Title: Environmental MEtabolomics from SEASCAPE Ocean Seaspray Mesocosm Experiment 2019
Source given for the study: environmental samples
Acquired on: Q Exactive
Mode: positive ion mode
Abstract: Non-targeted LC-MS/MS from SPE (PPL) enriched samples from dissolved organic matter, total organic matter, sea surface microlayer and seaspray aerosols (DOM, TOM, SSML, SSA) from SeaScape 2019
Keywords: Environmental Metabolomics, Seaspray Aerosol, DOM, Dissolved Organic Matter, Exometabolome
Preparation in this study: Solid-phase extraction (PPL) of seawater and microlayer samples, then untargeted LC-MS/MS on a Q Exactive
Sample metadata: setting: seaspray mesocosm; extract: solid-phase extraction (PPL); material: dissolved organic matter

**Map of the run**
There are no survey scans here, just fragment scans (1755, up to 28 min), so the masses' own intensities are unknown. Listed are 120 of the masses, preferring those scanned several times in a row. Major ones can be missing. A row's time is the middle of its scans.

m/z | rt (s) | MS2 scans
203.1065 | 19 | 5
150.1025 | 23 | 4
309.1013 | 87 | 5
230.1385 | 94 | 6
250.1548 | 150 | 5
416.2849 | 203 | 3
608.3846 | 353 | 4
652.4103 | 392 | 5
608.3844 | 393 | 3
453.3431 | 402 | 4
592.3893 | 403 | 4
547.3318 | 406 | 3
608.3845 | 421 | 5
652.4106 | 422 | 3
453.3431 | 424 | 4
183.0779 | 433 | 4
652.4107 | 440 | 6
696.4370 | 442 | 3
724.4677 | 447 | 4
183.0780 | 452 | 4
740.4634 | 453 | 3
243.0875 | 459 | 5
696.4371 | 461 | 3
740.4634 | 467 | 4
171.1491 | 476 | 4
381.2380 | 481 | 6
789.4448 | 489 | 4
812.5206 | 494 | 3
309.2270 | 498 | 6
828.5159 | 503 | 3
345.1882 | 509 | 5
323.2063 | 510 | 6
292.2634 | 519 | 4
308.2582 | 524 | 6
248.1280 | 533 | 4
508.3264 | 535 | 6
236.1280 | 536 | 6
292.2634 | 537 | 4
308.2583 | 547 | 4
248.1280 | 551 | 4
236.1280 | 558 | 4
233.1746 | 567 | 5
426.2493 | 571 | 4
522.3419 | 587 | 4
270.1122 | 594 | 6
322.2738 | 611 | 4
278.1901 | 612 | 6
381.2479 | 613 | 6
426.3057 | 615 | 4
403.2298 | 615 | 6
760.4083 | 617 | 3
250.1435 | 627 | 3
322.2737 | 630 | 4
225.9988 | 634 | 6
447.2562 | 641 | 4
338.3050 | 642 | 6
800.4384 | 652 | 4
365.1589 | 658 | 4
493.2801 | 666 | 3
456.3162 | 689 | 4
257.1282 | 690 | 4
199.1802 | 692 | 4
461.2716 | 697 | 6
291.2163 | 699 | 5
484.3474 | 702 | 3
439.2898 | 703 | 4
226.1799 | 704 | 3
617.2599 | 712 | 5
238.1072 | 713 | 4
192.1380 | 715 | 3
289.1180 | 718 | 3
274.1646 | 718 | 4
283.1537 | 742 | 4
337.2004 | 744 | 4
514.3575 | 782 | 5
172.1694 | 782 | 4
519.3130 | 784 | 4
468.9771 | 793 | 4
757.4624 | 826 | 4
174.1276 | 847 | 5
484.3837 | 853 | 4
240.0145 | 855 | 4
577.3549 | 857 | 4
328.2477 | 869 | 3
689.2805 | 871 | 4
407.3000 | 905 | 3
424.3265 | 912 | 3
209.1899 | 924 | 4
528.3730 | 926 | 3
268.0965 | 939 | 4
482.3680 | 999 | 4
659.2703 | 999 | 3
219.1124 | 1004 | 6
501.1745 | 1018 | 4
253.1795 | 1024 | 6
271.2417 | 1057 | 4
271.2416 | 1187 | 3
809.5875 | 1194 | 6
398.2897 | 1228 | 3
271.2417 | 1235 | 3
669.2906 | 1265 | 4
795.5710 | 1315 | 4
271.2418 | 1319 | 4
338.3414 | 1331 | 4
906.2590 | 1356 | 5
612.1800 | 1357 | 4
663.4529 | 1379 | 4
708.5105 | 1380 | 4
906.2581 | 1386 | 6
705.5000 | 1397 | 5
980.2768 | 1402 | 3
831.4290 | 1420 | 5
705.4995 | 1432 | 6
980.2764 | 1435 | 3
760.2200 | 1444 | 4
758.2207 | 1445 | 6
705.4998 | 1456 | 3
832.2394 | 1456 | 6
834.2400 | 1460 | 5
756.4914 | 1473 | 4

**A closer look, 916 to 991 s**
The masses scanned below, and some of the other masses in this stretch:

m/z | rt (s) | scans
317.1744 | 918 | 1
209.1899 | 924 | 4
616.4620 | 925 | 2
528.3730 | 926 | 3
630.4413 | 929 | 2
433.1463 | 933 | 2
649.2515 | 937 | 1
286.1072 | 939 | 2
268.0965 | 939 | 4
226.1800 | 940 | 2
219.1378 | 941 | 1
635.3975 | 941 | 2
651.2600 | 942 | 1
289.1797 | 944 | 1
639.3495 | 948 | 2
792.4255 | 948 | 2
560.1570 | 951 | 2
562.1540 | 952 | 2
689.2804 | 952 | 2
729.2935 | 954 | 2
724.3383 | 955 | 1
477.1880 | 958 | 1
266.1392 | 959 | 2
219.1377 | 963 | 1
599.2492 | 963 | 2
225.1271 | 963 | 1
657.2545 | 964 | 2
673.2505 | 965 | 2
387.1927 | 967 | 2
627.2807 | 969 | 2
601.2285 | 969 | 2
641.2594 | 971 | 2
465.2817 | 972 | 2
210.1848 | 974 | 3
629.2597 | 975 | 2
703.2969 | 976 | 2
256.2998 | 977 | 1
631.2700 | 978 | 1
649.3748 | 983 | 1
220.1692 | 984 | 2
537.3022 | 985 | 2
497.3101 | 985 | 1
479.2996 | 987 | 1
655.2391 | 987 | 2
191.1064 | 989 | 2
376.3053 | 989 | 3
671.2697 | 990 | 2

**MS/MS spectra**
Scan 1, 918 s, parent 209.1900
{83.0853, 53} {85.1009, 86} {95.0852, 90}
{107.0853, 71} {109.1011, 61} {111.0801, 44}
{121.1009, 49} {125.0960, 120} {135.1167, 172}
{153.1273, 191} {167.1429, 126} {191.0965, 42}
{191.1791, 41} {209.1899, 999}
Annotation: Ion formula C14H25O+; adduct and structure open.
Fragment ions:
  83.0853 C6H11+
  85.1009 C6H13+
  95.0852 C7H11+
  107.0853 C8H11+
  109.1011 C8H13+
  111.0801 C7H11O+ loss of C7H14
  121.1009 C9H13+ loss of C5H12O
  125.0960 C8H13O+ loss of C6H12
  135.1167 C10H15+ loss of C4H10O
  153.1273 C10H17O+ loss of C4H8
  167.1429 C11H19O+ loss of C3H6
  191.1791 C14H23+ loss of H2O
  209.1899 precursor

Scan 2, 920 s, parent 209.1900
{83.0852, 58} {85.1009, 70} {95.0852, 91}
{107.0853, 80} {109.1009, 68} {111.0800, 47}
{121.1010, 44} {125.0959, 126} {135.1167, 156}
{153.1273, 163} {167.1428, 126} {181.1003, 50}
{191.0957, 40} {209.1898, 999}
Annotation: Ion formula C14H25O+; adduct and structure open.
Fragment ions:
  83.0852 C6H11+
  85.1009 C6H13+
  95.0852 C7H11+
  107.0853 C8H11+
  109.1009 C8H13+
  111.0800 C7H11O+ loss of C7H14
  121.1010 C9H13+ loss of C5H12O
  125.0959 C8H13O+ loss of C6H12
  135.1167 C10H15+ loss of C4H10O
  153.1273 C10H17O+ loss of C4H8
  167.1428 C11H19O+ loss of C3H6
  209.1898 precursor

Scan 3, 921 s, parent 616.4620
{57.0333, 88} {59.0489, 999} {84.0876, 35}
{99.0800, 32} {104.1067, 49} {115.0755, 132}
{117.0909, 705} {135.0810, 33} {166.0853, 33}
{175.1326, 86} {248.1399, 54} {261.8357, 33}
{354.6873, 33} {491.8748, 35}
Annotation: Likely PPG (10), CC(O)COC(C)COC(C)COC(C)COC(C)COC(C)COC(C)COC(C)COC(C)COC(C)CO (C30H62O11, [M+NH4]+).
Fragment ions:
  57.0333 C3H5O+
  59.0489 C3H7O+
  115.0755 C6H11O2+
  117.0909 C6H13O2+
  175.1326 C9H19O3+
Candidates for C30H62O11 [M+NH4]+, with the chance of each:
  PPG (10), CC(O)COC(C)COC(C)COC(C)COC(C)COC(C)COC(C)COC(C)COC(C)COC(C)CO 79%
  CC(O)COC(C)COC(C)COC(C)COC(C)COCC(C)OCC(C)OCC(C)OCC(C)OCC(C)O 6%
  none of these 15%

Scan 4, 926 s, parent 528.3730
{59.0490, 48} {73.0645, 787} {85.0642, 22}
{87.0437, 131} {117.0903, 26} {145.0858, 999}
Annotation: Likely formula C25H50O10 ([M+NH4]+, ion C25H54NO10+).
Fragment ions:
  59.0490 C3H7O+
  73.0645 C4H9O+
  87.0437 C4H7O2+
  145.0858 C7H13O3+

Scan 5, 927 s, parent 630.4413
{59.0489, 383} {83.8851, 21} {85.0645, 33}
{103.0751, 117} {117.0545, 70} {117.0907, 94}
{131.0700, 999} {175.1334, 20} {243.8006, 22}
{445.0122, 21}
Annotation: Likely formula C30H60O12 ([M+NH4]+, ion C30H64NO12+).
Fragment ions:
  59.0489 C3H7O+
  103.0751 C5H11O2+
  117.0545 C5H9O3+
  117.0907 C6H13O2+
  131.0700 C6H11O3+
Candidates for C30H60O12 [M+NH4]+, with the chance of each:
  CC(O)COC(C)COC(C)COC(C)COC(C)COC(C)COC(C)COC(C)COC(C)COC(C)C(=O)O (in silico) 11%
  CC(O)COC(C)COC(C)COC(C)COC(C)COC(C)COC(C)COC(C)COC(C)COCCC(=O)O 4%
  none of these 85%

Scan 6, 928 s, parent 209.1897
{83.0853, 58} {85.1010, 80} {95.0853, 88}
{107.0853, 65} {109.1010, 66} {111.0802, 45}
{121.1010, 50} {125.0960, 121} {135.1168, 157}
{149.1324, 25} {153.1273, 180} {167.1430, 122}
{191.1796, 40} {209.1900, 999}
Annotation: Ion formula C14H25O+; adduct and structure open.
Fragment ions:
  83.0853 C6H11+
  85.1010 C6H13+
  95.0853 C7H11+
  107.0853 C8H11+
  109.1010 C8H13+
  111.0802 C7H11O+ loss of C7H14
  121.1010 C9H13+ loss of C5H12O
  125.0960 C8H13O+ loss of C6H12
  135.1168 C10H15+ loss of C4H10O
  149.1324 C11H17+ loss of C3H8O
  153.1273 C10H17O+ loss of C4H8
  167.1430 C11H19O+ loss of C3H6
  191.1796 C14H23+ loss of H2O
  209.1900 precursor

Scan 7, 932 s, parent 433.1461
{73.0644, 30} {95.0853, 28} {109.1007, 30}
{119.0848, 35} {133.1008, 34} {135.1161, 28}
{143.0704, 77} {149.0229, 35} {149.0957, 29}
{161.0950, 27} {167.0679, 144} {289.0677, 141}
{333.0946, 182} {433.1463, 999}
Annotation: Ion formula probably C20H26NaO9+.
Fragment ions:
  73.0644 C4H9O+
  95.0853 C7H11+
  109.1007 C8H13+
  119.0848 C9H11+
  133.1008 C10H13+
  135.1161 C10H15+
  143.0704 C7H11O3+
  149.0229 C8H5O3+
  149.0957 C10H13O+
  161.0950 C11H13O+
  167.0679 C7H12NaO3+
  289.0677 C13H14NaO6+
  333.0946 C15H18NaO7+
  433.1463 precursor

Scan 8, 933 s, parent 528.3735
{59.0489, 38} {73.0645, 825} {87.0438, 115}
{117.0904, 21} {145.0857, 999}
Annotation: Likely formula C25H50O10 ([M+NH4]+, ion C25H54NO10+).
Fragment ions:
  73.0645 C4H9O+
  87.0438 C4H7O2+
  145.0857 C7H13O3+

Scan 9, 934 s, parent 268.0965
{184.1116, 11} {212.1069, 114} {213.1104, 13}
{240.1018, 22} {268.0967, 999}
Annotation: Ion formula C16H14NO3+; adduct and structure open.
Fragment ions:
  184.1116 C13H14N+ loss of C3O3
  212.1069 C14H14NO+ loss of C2O2
  240.1018 C15H14NO2+ loss of CO
  268.0967 precursor

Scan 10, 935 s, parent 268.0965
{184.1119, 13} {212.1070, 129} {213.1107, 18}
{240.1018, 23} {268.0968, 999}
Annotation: Ion formula C16H14NO3+; adduct and structure open.
Fragment ions:
  184.1119 C13H14N+ loss of C3O3
  212.1070 C14H14NO+ loss of C2O2
  240.1018 C15H14NO2+ loss of CO
  268.0968 precursor

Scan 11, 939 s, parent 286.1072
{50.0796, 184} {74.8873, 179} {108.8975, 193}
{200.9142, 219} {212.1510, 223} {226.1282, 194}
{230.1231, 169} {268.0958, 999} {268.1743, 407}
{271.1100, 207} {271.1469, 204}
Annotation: Tentatively Coumarin 343, O=C(O)c1cc2cc3c4c(c2oc1=O)CCCN4CCC3 (C16H15NO4, [M+H]+).

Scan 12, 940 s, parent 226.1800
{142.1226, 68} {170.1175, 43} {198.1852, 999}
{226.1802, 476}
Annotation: [M+H-H2O]+ of C13H25NO3; a weak lead is 5-(dibutylamino)-5-oxopentanoic acid, CCCCN(CCCC)C(=O)CCCC(=O)O or something close to it.
Fragment ions:
  142.1226 C8H16NO+ loss of C5H8O
  170.1175 C9H16NO2+ loss of C4H8
  198.1852 C12H24NO+ loss of CO
  226.1802 precursor
Candidates for C13H25NO3 [M+H-H2O]+, with the chance of each:
  5-(dibutylamino)-5-oxopentanoic acid, CCCCN(CCCC)C(=O)CCCC(=O)O 33%
  5-[bis(2-methylpropyl)amino]-5-oxopentanoic acid, CC(C)CN(CC(C)C)C(=O)CCCC(=O)O 6%
  none of these 61%

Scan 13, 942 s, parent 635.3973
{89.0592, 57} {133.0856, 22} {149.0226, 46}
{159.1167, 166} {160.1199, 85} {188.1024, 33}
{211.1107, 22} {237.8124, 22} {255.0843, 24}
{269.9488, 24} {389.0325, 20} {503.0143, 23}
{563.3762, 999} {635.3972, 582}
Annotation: Likely formula C30H60O12 ([M+Na]+, ion C30H60NaO12+). This scan alone may not settle the call.
Fragment ions:
  89.0592 C4H9O2+
  149.0226 C8H5O3+
  159.1167 C12H15+
  635.3972 precursor

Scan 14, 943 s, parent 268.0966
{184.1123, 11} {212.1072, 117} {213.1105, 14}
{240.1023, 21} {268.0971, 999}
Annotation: Ion formula C16H14NO3+; adduct and structure open.
Fragment ions:
  184.1123 C13H14N+ loss of C3O3
  212.1072 C14H14NO+ loss of C2O2
  240.1023 C15H14NO2+ loss of CO
  268.0971 precursor

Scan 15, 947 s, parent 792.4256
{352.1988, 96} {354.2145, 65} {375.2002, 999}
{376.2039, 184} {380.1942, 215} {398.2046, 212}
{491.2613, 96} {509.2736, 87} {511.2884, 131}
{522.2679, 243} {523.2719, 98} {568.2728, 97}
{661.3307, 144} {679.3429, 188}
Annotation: Likely formula C39H59N7O9 ([M+Na]+, ion C39H59N7NaO9+).
Fragment ions:
  352.1988 C19H27N3NaO2+
  354.2145 C19H29N3NaO2+
  380.1942 C20H27N3NaO3+
  661.3307 C33H46N6NaO7+

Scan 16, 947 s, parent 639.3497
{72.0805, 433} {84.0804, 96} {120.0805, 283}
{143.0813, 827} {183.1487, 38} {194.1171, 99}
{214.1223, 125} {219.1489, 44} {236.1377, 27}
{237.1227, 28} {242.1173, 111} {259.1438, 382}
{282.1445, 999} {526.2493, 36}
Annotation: Small ions: 143.0813 C6H11N2O2+, 120.0805 C8H10N+, 84.0804 C5H10N+, 72.0805 C4H10N+. Possible markers: 120.0805 (phenylalanine immonium). Candidate ion formulas, none certain: C33H47N6O7+, score 0.11.

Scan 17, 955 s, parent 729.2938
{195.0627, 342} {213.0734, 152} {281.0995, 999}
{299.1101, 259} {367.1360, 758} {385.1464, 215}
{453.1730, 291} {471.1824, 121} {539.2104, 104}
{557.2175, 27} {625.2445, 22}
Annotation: Likely formula C32H50O17 ([M+Na]+, ion C32H50NaO17+).
Fragment ions:
  195.0627 C8H12NaO4+
  213.0734 C8H14NaO5+
  281.0995 C12H18NaO6+
  299.1101 C12H20NaO7+
  367.1360 C16H24NaO8+
  385.1464 C16H26NaO9+
  453.1730 C20H30NaO10+
  471.1824 C20H32NaO11+
Candidates for C32H50O17 [M+Na]+, with the chance of each:
  CC(O)CC(=O)OC(C)CC(=O)OC(C)CC(=O)OC(C)CC(=O)OC(C)CC(=O)OC(C)CC(=O)OC(C)CC(=O)OC(C)CC(=O)O (in silico) 23%
  none of these 77%

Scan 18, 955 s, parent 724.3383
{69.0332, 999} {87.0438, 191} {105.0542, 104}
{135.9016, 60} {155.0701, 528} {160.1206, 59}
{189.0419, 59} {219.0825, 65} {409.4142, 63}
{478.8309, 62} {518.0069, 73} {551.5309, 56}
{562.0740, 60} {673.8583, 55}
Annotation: Appears at about the same time as scan 17, and together they fit one molecule, C32H50O17, as [M+Na]+ there and [M+NH4]+ here. So this ion is probably C32H54NO17+.
Fragment ions:
  69.0332 C4H5O+
  87.0438 C4H7O2+
  105.0542 C4H9O3+
  155.0701 C8H11O3+

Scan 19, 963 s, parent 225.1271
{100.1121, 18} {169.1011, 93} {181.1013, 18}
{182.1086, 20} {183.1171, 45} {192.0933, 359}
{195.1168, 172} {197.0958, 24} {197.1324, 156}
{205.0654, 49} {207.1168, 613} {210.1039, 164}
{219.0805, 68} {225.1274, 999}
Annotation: Ion formula C16H17O+; adduct and structure open.
Fragment ions:
  169.1011 C13H13+ loss of C3H4O
  183.1171 C14H15+ loss of C2H2O
  192.0933 C15H12+•
  195.1168 C15H15+ loss of CH2O
  197.1324 C15H17+ loss of CO
  207.1168 C16H15+ loss of H2O
  210.1039 C15H14O+•
  225.1274 precursor

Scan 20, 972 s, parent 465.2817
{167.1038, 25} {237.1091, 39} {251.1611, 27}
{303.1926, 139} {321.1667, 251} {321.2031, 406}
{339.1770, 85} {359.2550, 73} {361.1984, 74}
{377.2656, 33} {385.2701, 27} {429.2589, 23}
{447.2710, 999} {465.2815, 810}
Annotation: Likely formula C24H42O7 ([M+Na]+, ion C24H42NaO7+).
Fragment ions:
  303.1926 C17H28NaO3+
  321.1667 C16H26NaO5+
  321.2031 C17H30NaO4+
  339.1770 C16H28NaO6+
  359.2550 C21H36NaO3+
  361.1984 C19H30NaO5+
  447.2710 C24H40NaO6+ loss of H2O
  465.2815 precursor

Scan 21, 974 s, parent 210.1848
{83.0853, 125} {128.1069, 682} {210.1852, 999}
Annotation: Likely formula C13H23NO ([M+H]+, ion C13H24NO+).
Fragment ions:
  83.0853 C6H11+
  128.1069 C7H14NO+ loss of C6H10
  210.1852 precursor
Candidates for C13H23NO [M+H]+, with the chance of each:
  N,N-dicyclohexylformamide, O=CN(C1CCCCC1)C1CCCCC1 40%
  N-cyclohexylcyclohexanecarboxamide, O=C(NC1CCCCC1)C1CCCCC1 7%
  none of these 53%

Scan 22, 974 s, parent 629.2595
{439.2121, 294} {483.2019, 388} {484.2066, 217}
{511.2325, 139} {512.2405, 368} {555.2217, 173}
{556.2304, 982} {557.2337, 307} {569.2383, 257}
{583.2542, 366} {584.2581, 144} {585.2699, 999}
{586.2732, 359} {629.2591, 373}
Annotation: Likely formula C34H36N4O8 ([M+H]+, ion C34H37N4O8+).
Fragment ions:
  439.2121 C27H27N4O2+
  483.2019 C28H27N4O4+
  484.2066 C25H30N3O7+
  555.2217 C31H31N4O6+ loss of C3H6O2
  569.2383 C32H33N4O6+ loss of C2H4O2
  583.2542 C33H35N4O6+ loss of CH2O2
  585.2699 C33H37N4O6+ loss of CO2
  629.2591 precursor

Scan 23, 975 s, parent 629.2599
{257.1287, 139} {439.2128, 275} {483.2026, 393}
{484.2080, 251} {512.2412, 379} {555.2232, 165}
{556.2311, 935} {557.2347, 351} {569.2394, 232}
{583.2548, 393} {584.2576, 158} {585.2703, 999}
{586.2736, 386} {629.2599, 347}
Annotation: Likely formula C34H36N4O8 ([M+H]+, ion C34H37N4O8+).
Fragment ions:
  257.1287 C15H17N2O2+
  439.2128 C27H27N4O2+
  483.2026 C28H27N4O4+
  512.2412 C32H34NO5+
  555.2232 C31H31N4O6+ loss of C3H6O2
  556.2311 C33H34NO7+ loss of CH3N3O
  569.2394 C32H33N4O6+ loss of C2H4O2
  583.2548 C33H35N4O6+ loss of CH2O2
  585.2703 C33H37N4O6+ loss of CO2
  629.2599 precursor

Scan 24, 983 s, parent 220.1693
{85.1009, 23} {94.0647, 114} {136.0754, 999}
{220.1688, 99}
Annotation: Likely formula C14H21NO ([M+H]+, ion C14H22NO+).
Fragment ions:
  94.0647 C6H8N+
  136.0754 C8H10NO+ loss of C6H12
  220.1688 precursor

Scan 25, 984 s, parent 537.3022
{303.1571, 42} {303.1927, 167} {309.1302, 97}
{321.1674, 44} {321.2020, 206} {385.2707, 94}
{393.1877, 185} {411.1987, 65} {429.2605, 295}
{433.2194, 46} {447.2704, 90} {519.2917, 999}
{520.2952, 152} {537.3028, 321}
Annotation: Likely formula C27H46O9 ([M+Na]+, ion C27H46NaO9+).
Fragment ions:
  303.1927 C17H28NaO3+
  309.1302 C14H22NaO6+
  321.1674 C16H26NaO5+
  321.2020 C17H30NaO4+
  385.2707 C23H38NaO3+
  393.1877 C19H30NaO7+
  411.1987 C19H32NaO8+
  429.2605 C24H38NaO5+
  433.2194 C22H34NaO7+
  447.2704 C24H40NaO6+ loss of C3H6O3
  519.2917 C27H44NaO8+ loss of H2O
  537.3028 precursor

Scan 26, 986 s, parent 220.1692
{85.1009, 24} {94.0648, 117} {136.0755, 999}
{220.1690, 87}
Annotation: Likely formula C14H21NO ([M+H]+, ion C14H22NO+).
Fragment ions:
  94.0648 C6H8N+
  136.0755 C8H10NO+ loss of C6H12
  220.1690 precursor

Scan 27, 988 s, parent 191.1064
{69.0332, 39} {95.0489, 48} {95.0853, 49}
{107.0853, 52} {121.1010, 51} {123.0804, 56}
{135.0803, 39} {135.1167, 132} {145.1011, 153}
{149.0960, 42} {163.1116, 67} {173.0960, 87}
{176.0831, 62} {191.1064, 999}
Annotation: Likely formula C12H14O2 ([M+H]+, ion C12H15O2+).
Fragment ions:
  69.0332 C4H5O+
  95.0489 C6H7O+ loss of C6H8O
  95.0853 C7H11+ loss of C5H4O2
  107.0853 C8H11+ loss of C4H4O2
  121.1010 C9H13+ loss of C3H2O2
  123.0804 C8H11O+ loss of C4H4O
  135.0803 C9H11O+ loss of C3H4O
  135.1167 C10H15+ loss of C2O2
  145.1011 C11H13+ loss of CH2O2
  149.0960 C10H13O+ loss of C2H2O
  163.1116 C11H15O+ loss of CO
  173.0960 C12H13O+ loss of H2O
  176.0831 C11H12O2+•
  191.1064 precursor

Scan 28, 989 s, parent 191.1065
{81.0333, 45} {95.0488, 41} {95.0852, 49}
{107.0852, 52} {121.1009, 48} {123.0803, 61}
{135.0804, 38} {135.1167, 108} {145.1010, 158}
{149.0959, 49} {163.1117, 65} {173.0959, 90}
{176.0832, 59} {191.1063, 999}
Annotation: Ion formula C12H15O2+; adduct and structure open.
Fragment ions:
  81.0333 C5H5O+
  95.0488 C6H7O+ loss of C6H8O
  95.0852 C7H11+ loss of C5H4O2
  107.0852 C8H11+ loss of C4H4O2
  121.1009 C9H13+ loss of C3H2O2
  123.0803 C8H11O+ loss of C4H4O
  135.0804 C9H11O+ loss of C3H4O
  135.1167 C10H15+ loss of C2O2
  145.1010 C11H13+ loss of CH2O2
  149.0959 C10H13O+ loss of C2H2O
  163.1117 C11H15O+ loss of CO
  173.0959 C12H13O+ loss of H2O
  176.0832 C11H12O2+•
  191.1063 precursor

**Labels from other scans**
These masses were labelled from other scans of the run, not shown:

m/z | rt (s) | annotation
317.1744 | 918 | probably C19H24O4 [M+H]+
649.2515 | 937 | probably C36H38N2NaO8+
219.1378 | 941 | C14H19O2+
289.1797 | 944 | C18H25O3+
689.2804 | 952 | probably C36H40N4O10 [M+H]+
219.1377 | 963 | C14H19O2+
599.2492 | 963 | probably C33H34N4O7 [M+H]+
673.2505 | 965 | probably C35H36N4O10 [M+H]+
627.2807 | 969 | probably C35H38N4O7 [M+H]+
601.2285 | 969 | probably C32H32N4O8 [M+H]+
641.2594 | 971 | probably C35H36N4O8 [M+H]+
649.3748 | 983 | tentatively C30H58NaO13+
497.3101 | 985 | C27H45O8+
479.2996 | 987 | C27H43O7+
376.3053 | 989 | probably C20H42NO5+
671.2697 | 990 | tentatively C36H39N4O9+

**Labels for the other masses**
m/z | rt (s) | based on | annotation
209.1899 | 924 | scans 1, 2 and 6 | C14H25O+
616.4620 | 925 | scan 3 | likely PPG (10), C30H62O11 [M+NH4]+, usually a lab contaminant
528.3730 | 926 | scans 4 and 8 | probably C25H50O10 [M+NH4]+
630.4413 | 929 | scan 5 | probably C30H60O12 [M+NH4]+
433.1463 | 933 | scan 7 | tentatively C20H26NaO9+
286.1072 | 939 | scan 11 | tentatively Coumarin 343, C16H15NO4 [M+H]+, usually a lab contaminant
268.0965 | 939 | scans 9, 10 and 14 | C16H14NO3+
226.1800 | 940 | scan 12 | tentatively 5-(dibutylamino)-5-oxopentanoic acid or an isomer, C13H25NO3 [M+H-H2O]+
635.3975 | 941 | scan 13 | probably C30H60O12 [M+Na]+
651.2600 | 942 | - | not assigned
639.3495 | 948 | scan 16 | not assigned
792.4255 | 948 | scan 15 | probably C39H59N7O9 [M+Na]+
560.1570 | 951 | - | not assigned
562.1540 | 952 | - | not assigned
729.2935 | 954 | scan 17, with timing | probably [M+Na]+ of the molecule that gives 724.3383 (C32H50O17)
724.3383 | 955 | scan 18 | probably C32H50O17 [M+NH4]+
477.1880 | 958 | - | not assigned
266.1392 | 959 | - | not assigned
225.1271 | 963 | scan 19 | C16H17O+
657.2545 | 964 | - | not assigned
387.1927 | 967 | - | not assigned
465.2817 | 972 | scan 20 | probably C24H42O7 [M+Na]+
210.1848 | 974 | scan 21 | probably C13H23NO [M+H]+
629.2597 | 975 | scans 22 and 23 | probably C34H36N4O8 [M+H]+
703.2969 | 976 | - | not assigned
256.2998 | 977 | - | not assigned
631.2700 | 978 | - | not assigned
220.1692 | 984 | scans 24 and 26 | probably C14H21NO [M+H]+
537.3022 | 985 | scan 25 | probably C27H46O9 [M+Na]+
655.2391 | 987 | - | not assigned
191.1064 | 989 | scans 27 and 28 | probably C12H14O2 [M+H]+

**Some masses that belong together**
- At 955 s, 2 masses probably come from one molecule, C32H50O17: 724.3383 [M+NH4]+ and 729.2935 [M+Na]+.